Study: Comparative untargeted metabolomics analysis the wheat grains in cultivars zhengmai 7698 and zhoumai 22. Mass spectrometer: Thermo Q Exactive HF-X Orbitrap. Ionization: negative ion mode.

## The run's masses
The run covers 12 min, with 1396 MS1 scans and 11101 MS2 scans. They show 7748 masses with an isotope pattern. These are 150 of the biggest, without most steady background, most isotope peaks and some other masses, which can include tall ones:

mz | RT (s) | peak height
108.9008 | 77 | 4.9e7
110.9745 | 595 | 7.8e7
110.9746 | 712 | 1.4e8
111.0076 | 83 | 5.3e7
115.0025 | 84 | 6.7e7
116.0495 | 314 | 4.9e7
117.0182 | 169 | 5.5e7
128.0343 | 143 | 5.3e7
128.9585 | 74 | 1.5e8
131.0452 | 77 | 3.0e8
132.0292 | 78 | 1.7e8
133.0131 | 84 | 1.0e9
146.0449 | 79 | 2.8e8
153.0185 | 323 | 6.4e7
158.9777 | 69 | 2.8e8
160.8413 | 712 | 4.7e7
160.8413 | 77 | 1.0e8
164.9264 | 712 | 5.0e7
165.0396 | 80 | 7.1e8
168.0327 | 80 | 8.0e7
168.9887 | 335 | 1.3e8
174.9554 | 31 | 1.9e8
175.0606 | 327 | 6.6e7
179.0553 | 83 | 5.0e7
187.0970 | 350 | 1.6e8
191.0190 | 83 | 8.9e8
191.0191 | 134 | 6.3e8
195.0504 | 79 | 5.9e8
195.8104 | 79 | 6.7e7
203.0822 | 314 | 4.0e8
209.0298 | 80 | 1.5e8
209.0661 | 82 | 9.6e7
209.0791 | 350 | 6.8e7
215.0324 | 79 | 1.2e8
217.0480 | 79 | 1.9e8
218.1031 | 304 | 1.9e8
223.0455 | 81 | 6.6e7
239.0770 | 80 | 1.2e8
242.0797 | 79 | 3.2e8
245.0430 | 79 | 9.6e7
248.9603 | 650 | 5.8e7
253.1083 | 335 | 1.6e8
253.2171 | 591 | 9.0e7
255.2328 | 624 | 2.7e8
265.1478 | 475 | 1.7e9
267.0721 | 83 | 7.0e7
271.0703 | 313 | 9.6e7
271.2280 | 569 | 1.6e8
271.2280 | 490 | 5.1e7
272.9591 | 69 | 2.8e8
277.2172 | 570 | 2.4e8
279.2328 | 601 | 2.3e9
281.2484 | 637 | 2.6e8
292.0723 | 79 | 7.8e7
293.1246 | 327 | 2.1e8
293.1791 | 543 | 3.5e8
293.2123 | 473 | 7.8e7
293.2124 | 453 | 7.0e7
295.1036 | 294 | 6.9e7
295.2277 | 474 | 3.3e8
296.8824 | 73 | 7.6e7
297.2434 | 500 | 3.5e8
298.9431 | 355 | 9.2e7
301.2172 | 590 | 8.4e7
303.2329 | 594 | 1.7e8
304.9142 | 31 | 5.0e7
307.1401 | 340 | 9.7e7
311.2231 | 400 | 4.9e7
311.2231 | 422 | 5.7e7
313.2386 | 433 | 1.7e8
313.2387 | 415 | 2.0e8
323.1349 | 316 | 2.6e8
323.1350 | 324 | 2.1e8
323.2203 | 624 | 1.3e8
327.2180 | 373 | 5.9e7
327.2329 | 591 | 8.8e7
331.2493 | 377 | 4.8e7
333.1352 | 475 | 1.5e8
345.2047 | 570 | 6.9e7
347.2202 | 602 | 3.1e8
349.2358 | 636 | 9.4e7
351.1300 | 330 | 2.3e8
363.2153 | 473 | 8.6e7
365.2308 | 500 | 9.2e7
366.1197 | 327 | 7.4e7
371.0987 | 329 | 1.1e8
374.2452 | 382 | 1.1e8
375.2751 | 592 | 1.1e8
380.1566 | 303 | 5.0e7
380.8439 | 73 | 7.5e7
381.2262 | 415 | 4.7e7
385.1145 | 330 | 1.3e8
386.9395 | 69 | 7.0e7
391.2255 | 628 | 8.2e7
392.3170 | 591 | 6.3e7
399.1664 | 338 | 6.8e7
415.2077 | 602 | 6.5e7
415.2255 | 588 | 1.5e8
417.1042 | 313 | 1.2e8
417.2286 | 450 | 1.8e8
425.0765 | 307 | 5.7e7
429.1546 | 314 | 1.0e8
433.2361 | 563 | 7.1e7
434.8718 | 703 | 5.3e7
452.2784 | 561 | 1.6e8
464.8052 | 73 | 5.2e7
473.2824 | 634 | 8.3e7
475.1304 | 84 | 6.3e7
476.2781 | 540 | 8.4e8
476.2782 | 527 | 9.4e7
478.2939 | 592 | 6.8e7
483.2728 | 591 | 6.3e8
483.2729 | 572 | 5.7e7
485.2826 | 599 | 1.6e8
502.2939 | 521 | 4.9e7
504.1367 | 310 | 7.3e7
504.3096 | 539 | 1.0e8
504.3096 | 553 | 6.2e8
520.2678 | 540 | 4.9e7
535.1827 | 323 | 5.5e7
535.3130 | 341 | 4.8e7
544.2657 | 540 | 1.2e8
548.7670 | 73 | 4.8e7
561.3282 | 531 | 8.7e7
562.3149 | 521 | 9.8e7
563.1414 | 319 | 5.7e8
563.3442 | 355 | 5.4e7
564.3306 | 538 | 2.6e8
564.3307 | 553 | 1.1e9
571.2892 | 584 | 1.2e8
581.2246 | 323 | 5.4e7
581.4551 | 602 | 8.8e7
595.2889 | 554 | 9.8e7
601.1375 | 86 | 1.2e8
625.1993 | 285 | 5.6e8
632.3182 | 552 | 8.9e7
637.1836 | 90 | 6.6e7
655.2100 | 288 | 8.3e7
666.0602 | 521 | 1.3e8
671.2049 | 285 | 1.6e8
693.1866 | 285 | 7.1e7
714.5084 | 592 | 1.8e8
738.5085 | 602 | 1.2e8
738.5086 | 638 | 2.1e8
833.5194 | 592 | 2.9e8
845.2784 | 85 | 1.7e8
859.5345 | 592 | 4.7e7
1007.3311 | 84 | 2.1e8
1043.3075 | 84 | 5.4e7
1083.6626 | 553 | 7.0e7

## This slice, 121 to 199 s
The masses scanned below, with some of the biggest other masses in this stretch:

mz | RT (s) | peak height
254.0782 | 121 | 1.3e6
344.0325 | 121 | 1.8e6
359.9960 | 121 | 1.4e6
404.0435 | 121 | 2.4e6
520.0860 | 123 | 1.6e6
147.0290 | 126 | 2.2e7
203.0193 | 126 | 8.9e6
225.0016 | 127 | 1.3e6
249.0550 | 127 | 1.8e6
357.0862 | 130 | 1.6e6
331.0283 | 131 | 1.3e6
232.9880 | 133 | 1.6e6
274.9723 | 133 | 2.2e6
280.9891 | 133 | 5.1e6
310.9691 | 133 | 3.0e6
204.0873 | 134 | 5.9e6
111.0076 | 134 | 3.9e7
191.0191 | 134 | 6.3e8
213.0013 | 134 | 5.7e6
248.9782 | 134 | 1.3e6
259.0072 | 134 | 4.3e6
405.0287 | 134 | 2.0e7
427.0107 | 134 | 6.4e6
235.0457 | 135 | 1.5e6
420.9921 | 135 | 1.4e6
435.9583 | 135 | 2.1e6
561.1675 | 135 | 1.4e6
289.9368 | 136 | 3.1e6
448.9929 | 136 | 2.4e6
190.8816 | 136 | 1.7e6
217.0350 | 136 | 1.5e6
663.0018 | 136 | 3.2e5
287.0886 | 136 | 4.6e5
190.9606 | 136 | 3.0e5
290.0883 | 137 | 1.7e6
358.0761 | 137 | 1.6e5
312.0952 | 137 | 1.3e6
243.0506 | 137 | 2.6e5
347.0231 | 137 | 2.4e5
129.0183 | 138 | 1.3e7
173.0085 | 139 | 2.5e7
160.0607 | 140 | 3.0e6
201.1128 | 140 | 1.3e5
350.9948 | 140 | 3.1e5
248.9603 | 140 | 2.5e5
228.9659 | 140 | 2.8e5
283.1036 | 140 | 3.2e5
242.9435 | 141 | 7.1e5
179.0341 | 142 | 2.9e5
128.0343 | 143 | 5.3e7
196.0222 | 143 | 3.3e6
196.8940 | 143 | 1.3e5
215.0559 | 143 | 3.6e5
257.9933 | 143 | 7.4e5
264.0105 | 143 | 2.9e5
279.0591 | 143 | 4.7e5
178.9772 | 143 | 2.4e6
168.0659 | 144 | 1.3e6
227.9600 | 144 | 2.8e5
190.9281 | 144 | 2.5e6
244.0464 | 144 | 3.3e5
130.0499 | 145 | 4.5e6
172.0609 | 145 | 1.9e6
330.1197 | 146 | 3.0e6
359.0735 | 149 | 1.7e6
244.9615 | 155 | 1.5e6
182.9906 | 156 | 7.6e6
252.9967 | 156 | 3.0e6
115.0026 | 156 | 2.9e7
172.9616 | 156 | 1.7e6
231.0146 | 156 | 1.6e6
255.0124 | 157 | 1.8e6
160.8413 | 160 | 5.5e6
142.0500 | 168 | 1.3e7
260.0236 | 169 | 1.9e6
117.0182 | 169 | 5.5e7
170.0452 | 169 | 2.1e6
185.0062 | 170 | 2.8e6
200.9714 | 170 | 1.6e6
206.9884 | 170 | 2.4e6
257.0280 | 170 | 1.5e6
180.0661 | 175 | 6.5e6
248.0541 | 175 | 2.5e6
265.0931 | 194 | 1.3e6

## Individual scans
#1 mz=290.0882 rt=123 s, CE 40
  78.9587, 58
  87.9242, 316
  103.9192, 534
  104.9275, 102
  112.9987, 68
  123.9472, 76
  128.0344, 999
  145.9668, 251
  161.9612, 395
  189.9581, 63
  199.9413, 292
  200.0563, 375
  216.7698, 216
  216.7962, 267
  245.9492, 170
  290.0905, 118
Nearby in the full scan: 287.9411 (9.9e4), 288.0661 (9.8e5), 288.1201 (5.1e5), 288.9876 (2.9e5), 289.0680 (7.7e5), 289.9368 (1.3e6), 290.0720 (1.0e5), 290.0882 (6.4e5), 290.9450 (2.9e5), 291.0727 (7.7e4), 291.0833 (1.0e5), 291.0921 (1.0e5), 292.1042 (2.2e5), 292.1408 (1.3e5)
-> Ion formula probably C11H16NO8-. Some main peaks are unassigned, so the spectrum may be mixed. The spectrum may be mixed.

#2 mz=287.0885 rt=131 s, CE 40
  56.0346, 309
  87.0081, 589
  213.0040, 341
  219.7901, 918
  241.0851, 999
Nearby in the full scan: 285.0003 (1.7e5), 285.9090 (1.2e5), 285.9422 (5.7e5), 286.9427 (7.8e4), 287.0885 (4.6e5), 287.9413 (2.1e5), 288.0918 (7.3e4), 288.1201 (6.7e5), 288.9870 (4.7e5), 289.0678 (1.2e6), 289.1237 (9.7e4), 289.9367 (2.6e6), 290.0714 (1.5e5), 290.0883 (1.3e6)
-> Ion formula probably C11H15N2O7-. This scan alone may not settle the call.

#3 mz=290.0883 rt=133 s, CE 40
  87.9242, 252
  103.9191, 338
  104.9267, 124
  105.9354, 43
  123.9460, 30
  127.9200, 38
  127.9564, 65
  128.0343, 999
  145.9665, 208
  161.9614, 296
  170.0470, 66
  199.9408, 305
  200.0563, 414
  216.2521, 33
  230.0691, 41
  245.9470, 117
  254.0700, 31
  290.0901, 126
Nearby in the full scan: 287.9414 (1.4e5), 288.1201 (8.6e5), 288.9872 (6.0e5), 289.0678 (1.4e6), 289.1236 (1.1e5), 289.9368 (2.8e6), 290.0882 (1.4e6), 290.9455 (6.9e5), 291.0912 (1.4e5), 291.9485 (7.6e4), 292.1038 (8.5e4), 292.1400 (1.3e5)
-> Ion formula probably C11H16NO8-. The spectrum may be mixed.

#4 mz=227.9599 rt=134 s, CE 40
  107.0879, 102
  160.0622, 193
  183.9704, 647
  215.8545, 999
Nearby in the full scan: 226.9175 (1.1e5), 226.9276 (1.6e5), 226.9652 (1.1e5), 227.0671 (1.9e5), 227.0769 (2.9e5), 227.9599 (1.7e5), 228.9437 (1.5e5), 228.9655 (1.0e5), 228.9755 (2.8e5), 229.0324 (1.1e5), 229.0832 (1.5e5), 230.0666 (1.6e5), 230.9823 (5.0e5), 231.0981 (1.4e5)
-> Likely inorganic or metal-containing ion. (p = 0.65)

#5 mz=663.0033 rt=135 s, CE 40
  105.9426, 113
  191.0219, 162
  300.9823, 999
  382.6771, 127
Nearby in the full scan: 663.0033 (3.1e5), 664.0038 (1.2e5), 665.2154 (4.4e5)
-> Likely inorganic or metal-containing ion. (p = 0.65)

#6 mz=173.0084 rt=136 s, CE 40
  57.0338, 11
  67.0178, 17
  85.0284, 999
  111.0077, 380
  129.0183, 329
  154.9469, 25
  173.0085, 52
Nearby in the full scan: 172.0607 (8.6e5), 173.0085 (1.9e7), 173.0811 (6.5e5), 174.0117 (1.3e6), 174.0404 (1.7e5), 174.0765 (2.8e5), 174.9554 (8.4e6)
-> [M-H]- of C6H6O6, probably Aconitic acid, O=C(O)C=C(CC(=O)O)C(=O)O. (p = 0.88). Likely class: Carboxylic acids and derivatives.
Ranked candidates for C6H6O6 [M-H]-:
- Aconitic acid, O=C(O)C=C(CC(=O)O)C(=O)O: 0.88
- not listed: 0.12
Peaks:
- 85.0284 C4H5O2- (loss of C2O4)
- 111.0077 C5H3O3- (loss of CH2O3)
- 129.0183 C5H5O4- (loss of CO2)
- 173.0085 C6H5O6- (precursor)

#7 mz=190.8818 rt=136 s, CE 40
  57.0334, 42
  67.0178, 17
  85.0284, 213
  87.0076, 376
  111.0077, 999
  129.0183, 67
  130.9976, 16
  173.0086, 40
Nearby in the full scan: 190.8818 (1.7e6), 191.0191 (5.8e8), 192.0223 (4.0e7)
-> Not annotated. The spectrum may be mixed.

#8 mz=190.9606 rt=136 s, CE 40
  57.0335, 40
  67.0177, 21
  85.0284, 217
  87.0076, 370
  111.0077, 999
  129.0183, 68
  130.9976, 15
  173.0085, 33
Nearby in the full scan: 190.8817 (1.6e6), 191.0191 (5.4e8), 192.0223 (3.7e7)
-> No confident match or formula. The spectrum may be mixed.

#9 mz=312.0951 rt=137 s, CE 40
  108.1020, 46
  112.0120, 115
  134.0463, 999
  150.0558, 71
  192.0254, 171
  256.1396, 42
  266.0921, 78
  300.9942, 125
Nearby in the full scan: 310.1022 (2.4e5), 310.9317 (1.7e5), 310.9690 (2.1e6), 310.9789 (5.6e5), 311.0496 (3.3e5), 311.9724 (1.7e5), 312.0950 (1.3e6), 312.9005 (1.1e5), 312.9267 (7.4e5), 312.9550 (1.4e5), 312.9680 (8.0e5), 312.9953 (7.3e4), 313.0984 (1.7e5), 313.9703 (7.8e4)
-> Composition C11H14N5O6-; not identified further. (p = 1.00).
Peaks:
- 134.0463 C5H4N5-
- 150.0558 C8H8NO2-
- 192.0254 C4H6N3O6-

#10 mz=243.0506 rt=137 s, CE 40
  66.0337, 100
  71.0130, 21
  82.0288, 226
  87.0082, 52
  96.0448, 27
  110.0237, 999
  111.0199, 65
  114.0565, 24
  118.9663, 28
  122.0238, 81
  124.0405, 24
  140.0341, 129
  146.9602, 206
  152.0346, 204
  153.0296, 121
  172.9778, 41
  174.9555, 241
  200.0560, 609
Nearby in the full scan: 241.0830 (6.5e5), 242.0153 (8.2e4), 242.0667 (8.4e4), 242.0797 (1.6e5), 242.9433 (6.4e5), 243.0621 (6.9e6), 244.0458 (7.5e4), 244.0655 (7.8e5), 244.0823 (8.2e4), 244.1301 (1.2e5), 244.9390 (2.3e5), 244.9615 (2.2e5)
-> Unknown. The spectrum may be mixed.

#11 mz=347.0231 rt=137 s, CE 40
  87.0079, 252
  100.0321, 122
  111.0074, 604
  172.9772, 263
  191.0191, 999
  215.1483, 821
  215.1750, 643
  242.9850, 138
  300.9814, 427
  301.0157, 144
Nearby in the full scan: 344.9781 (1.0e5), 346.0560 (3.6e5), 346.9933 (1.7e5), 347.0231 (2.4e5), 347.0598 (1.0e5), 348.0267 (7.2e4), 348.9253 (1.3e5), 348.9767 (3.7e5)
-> Unknown. The spectrum may be mixed.

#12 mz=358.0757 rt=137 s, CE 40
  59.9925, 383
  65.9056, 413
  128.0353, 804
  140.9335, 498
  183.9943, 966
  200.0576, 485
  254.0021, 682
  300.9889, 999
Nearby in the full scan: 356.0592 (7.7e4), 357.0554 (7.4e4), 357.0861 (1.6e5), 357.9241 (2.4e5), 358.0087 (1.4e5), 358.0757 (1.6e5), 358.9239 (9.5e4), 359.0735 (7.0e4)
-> Ion formula probably C12H17NNaO10-. Another ion of the same compound would help confirm this. Some main peaks are unassigned, so the spectrum may be mixed. The spectrum may be mixed.

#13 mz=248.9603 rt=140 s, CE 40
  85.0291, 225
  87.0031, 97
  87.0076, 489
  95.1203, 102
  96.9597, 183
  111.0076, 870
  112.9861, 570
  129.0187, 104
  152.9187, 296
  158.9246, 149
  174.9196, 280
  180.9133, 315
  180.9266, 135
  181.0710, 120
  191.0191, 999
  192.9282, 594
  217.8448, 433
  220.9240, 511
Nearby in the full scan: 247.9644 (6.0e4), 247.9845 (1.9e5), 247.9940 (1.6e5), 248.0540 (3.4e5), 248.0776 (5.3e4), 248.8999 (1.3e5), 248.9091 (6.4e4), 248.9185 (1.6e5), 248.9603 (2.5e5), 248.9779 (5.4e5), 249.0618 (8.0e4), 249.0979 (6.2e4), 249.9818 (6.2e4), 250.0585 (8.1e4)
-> Likely inorganic or metal-containing ion. (p = 0.80) The spectrum may be mixed.

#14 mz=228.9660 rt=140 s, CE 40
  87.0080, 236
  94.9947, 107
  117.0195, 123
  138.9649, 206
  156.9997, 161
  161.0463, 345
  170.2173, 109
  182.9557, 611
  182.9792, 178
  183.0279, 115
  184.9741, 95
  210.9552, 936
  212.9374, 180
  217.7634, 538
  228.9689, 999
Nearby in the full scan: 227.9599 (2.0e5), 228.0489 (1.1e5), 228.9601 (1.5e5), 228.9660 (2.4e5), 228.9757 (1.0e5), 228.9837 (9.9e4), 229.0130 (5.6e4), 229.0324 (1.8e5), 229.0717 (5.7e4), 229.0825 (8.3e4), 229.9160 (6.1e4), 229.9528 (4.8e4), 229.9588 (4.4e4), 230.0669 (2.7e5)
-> Likely inorganic or metal-containing ion. (p = 0.80) The spectrum may be mixed.

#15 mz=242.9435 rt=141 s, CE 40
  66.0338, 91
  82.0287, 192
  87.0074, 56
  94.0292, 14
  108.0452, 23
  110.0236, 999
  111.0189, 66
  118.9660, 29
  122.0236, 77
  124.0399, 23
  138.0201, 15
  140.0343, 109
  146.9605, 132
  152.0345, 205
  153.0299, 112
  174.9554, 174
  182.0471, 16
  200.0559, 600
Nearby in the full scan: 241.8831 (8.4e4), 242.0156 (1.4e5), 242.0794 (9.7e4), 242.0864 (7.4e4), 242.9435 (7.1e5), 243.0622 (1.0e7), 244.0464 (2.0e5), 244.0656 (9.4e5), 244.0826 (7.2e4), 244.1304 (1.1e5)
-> No annotation. The spectrum may be mixed.

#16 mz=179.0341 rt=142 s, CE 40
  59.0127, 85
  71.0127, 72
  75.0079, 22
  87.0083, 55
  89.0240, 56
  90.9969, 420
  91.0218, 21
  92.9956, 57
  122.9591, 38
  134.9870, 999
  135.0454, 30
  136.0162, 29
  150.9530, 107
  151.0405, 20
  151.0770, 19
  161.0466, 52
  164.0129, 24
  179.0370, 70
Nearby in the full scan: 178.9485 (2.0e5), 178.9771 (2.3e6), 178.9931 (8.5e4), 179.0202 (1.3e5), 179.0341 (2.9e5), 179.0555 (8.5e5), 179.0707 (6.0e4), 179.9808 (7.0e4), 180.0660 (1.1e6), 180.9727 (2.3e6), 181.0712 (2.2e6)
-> No confident match or formula. The spectrum may be mixed.

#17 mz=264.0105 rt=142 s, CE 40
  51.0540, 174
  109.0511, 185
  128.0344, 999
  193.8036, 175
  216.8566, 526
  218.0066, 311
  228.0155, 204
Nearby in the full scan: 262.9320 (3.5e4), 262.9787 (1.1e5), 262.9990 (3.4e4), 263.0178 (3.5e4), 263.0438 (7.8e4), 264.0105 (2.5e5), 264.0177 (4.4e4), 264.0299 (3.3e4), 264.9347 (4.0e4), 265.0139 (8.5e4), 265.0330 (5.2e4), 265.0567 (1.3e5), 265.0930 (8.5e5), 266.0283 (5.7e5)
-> Unassigned.

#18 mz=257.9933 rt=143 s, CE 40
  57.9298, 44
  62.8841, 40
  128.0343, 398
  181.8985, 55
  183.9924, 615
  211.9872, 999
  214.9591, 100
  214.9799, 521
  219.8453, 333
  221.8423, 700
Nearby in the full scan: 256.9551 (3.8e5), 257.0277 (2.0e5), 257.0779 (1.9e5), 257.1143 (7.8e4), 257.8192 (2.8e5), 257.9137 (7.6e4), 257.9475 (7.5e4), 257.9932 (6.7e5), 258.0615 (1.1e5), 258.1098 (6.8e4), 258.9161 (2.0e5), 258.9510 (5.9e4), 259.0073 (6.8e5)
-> Precursor loses CH2O2 to 211.9872, C2H2O3 to 183.9924.

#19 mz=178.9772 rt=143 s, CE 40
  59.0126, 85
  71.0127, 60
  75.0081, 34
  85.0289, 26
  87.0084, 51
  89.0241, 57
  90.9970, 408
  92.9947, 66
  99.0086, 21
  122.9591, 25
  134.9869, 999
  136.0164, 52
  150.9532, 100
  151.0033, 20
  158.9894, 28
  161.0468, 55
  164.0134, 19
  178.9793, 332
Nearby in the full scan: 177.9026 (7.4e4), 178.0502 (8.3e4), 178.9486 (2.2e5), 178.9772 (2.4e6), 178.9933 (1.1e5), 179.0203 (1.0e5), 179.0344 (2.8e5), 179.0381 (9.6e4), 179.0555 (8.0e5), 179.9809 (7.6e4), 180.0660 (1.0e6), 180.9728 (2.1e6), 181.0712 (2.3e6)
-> Precursor loses CO2 to 134.9869.

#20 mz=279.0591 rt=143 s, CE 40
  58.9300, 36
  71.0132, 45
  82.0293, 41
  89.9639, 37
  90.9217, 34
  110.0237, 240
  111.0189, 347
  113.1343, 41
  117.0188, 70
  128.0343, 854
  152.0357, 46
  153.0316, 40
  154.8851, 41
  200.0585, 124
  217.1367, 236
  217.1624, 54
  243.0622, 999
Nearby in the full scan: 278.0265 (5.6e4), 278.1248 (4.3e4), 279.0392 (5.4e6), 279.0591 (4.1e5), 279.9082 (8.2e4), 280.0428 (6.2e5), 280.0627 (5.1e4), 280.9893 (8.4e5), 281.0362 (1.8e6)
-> Not annotated. The spectrum may be mixed.

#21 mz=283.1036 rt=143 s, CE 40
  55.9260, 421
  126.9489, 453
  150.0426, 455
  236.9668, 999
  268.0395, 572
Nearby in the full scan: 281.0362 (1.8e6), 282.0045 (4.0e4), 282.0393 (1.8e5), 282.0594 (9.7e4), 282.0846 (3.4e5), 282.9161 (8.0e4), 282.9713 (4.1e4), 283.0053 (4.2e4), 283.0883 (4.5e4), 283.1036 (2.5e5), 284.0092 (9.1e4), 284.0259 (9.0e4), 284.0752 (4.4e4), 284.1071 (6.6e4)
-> Ion formula probably C10H19O9-. Another ion of the same compound would help confirm this. Some main peaks are unassigned, so the spectrum may be mixed.

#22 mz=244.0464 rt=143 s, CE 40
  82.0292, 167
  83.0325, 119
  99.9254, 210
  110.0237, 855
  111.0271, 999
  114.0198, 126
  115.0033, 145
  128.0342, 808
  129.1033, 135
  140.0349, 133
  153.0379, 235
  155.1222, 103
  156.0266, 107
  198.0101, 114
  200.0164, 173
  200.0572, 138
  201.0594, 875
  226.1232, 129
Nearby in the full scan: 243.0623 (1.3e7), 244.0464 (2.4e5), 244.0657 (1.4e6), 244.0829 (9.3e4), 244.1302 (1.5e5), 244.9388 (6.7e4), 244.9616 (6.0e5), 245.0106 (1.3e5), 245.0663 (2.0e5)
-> Unknown. The spectrum may be mixed.

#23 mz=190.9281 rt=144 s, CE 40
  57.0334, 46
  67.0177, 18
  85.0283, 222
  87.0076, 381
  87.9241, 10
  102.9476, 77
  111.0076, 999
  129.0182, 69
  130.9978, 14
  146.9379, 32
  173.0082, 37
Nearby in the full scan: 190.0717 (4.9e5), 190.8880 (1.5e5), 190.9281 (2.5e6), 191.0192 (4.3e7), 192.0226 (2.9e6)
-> Unknown. The spectrum may be mixed.

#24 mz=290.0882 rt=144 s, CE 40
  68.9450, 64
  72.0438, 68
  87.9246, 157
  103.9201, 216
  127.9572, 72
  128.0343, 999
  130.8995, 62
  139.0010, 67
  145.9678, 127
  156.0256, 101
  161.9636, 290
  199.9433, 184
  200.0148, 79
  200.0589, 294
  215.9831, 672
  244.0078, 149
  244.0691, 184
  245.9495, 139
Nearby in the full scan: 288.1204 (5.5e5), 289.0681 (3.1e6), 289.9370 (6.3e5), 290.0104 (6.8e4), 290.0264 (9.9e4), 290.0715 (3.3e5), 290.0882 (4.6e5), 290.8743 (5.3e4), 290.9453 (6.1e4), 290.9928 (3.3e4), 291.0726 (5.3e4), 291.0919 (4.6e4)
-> Ion formula probably C11H16NO8-. Some main peaks are unassigned, so the spectrum may be mixed. The spectrum may be mixed.

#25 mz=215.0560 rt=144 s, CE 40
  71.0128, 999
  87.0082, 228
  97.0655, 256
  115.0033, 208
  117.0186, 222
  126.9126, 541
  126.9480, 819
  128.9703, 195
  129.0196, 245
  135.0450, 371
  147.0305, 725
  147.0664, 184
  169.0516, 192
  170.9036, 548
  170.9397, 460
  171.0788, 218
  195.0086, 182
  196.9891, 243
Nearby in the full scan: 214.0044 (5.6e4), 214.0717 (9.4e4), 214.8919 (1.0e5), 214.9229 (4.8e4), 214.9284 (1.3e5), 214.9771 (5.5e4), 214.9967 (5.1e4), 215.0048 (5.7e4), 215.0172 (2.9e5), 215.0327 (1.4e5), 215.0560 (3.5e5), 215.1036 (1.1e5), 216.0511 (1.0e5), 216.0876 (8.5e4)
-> Not annotated. The spectrum may be mixed.

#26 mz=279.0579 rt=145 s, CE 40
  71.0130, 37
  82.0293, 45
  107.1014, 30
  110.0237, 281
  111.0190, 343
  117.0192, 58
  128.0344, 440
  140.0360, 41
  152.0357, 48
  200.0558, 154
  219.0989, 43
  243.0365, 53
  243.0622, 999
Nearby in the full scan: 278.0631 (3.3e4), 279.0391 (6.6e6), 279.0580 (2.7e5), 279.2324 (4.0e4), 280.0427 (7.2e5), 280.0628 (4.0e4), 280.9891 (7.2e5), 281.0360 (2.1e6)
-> Unassigned. The spectrum may be mixed.

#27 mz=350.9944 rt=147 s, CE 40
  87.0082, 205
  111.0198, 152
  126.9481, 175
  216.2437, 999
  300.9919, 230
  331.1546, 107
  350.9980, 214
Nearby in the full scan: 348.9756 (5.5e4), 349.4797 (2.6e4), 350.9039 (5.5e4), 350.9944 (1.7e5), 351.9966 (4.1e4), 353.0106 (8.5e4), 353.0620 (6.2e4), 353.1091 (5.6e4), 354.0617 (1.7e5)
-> Not annotated.

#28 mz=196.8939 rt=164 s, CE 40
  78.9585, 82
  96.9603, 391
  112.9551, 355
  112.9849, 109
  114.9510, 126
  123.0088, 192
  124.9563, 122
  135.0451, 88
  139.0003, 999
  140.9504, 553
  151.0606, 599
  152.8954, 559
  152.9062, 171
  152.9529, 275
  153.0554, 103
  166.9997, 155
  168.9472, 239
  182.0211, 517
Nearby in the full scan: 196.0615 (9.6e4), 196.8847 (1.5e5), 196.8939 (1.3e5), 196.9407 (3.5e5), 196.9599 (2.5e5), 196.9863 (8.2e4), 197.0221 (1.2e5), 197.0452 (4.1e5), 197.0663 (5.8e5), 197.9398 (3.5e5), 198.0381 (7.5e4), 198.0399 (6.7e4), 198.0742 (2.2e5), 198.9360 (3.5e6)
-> Likely inorganic or metal-containing ion. (p = 0.80) The spectrum may be mixed.

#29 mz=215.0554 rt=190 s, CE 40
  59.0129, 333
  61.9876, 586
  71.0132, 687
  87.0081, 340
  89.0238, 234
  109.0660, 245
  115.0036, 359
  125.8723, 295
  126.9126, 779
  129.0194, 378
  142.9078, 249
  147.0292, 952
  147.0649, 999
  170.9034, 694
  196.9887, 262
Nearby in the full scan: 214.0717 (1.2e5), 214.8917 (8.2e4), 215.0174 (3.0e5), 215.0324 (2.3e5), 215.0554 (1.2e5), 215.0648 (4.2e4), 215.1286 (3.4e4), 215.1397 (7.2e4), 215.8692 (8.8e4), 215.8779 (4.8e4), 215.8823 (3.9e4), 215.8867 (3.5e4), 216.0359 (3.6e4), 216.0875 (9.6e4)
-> Unassigned. The spectrum may be mixed.

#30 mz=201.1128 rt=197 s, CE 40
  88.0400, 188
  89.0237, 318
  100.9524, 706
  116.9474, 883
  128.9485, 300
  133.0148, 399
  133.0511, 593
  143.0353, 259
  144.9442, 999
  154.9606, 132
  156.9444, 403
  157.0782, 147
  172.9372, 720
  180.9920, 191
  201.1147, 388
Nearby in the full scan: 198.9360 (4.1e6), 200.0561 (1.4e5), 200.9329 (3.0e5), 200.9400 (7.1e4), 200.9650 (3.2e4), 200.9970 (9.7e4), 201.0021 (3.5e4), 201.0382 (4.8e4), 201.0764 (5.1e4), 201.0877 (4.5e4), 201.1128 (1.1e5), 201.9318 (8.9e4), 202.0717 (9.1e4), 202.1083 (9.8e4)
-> Unknown. The spectrum may be mixed.

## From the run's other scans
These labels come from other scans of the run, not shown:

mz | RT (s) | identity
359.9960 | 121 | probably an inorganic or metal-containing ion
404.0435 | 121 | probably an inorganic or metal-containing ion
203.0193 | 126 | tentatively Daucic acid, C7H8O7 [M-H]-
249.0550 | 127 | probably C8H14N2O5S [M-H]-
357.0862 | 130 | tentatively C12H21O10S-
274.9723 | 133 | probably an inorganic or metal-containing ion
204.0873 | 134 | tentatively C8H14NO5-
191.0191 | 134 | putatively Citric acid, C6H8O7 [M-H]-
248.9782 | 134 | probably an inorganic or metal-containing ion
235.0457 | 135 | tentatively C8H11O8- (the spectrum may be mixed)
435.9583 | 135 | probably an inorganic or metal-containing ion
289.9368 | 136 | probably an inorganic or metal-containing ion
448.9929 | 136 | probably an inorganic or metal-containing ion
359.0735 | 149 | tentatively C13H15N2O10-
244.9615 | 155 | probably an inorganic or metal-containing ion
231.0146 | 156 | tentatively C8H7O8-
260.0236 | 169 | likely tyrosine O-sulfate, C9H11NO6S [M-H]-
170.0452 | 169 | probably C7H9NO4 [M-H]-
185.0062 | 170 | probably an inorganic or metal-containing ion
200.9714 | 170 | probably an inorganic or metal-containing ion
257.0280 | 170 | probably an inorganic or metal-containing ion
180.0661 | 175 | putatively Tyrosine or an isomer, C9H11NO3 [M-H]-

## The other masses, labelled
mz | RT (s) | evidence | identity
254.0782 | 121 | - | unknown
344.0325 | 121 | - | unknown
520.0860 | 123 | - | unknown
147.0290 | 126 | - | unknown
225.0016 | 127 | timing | probably [M+Na-2H]- of the molecule that gives 203.0193 (tentatively Daucic acid)
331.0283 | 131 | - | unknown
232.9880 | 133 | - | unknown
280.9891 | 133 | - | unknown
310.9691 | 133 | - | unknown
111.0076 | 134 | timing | probably an in-source fragment of the molecule that gives 173.0085 (likely Aconitic acid)
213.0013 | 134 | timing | probably [M+Na-2H]- of the molecule that gives 191.0191 (putatively Citric acid)
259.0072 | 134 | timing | probably [M-H+HCOONa]- of the molecule that gives 191.0191 (putatively Citric acid)
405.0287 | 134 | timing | probably [2M+Na-2H]- of the molecule that gives 191.0191 (putatively Citric acid)
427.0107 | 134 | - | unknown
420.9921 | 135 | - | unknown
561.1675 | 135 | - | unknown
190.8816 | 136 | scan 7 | unknown
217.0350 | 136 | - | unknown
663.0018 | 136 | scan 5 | probably an inorganic or metal-containing ion
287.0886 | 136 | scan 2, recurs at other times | tentatively C11H15N2O7- (perhaps background, or a peak's tail)
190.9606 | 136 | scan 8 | unknown
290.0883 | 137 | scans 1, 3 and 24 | tentatively C11H16NO8- (the spectrum may be mixed)
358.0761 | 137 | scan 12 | tentatively C12H17NNaO10- (the spectrum may be mixed)
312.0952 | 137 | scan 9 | C11H14N5O6-
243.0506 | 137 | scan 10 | unknown
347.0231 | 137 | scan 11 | unknown
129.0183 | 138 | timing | probably an in-source fragment of the molecule that gives 173.0085 (likely Aconitic acid)
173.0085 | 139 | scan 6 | likely Aconitic acid, C6H6O6 [M-H]-
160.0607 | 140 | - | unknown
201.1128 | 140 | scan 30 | unknown
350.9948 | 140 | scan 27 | unknown
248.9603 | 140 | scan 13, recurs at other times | probably an inorganic or metal-containing ion (perhaps background, or a peak's tail)
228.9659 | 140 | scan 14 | probably an inorganic or metal-containing ion
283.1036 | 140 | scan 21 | tentatively C10H19O9- (the spectrum may be mixed)
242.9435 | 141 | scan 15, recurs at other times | unknown (perhaps background, or a peak's tail)
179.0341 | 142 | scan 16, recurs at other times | unknown (perhaps background, or a peak's tail)
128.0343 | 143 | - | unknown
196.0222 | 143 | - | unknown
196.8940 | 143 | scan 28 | probably an inorganic or metal-containing ion
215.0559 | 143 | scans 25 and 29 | unknown
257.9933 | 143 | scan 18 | unknown
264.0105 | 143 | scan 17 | unknown
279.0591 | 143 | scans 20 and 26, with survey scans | probably an isotope peak of 277.0599
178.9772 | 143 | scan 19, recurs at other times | unknown (perhaps background, or a peak's tail)
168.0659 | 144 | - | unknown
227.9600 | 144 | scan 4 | probably an inorganic or metal-containing ion
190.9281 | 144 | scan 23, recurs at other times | unknown (perhaps background, or a peak's tail)
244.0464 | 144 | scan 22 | unknown
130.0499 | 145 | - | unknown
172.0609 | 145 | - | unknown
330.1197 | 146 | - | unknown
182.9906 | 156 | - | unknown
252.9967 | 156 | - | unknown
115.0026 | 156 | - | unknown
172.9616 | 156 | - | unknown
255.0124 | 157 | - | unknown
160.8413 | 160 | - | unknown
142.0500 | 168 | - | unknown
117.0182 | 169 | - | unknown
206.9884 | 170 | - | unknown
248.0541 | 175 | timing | probably [M-H+HCOONa]- of the molecule that gives 180.0661 (putatively Tyrosine or an isomer)
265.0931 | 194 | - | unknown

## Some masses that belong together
- At 126 s, 2 masses probably come from one molecule, tentatively Daucic acid (C7H8O7): 203.0193 [M-H]- and 225.0016 [M+Na-2H]-.
- At 134 s, 4 masses probably come from one molecule, putatively Citric acid (C6H8O7): 191.0191 [M-H]-, 213.0013 [M+Na-2H]-, 259.0072 [M-H+HCOONa]- and 405.0287 [2M+Na-2H]-.
- At 139 s, 3 masses probably come from one molecule, likely Aconitic acid (C6H6O6): 173.0085 [M-H]-, 111.0076 fragment and 129.0183 fragment.
- At 175 s, 2 masses probably come from one molecule, putatively Tyrosine or an isomer (C9H11NO3): 180.0661 [M-H]- and 248.0541 [M-H+HCOONa]-.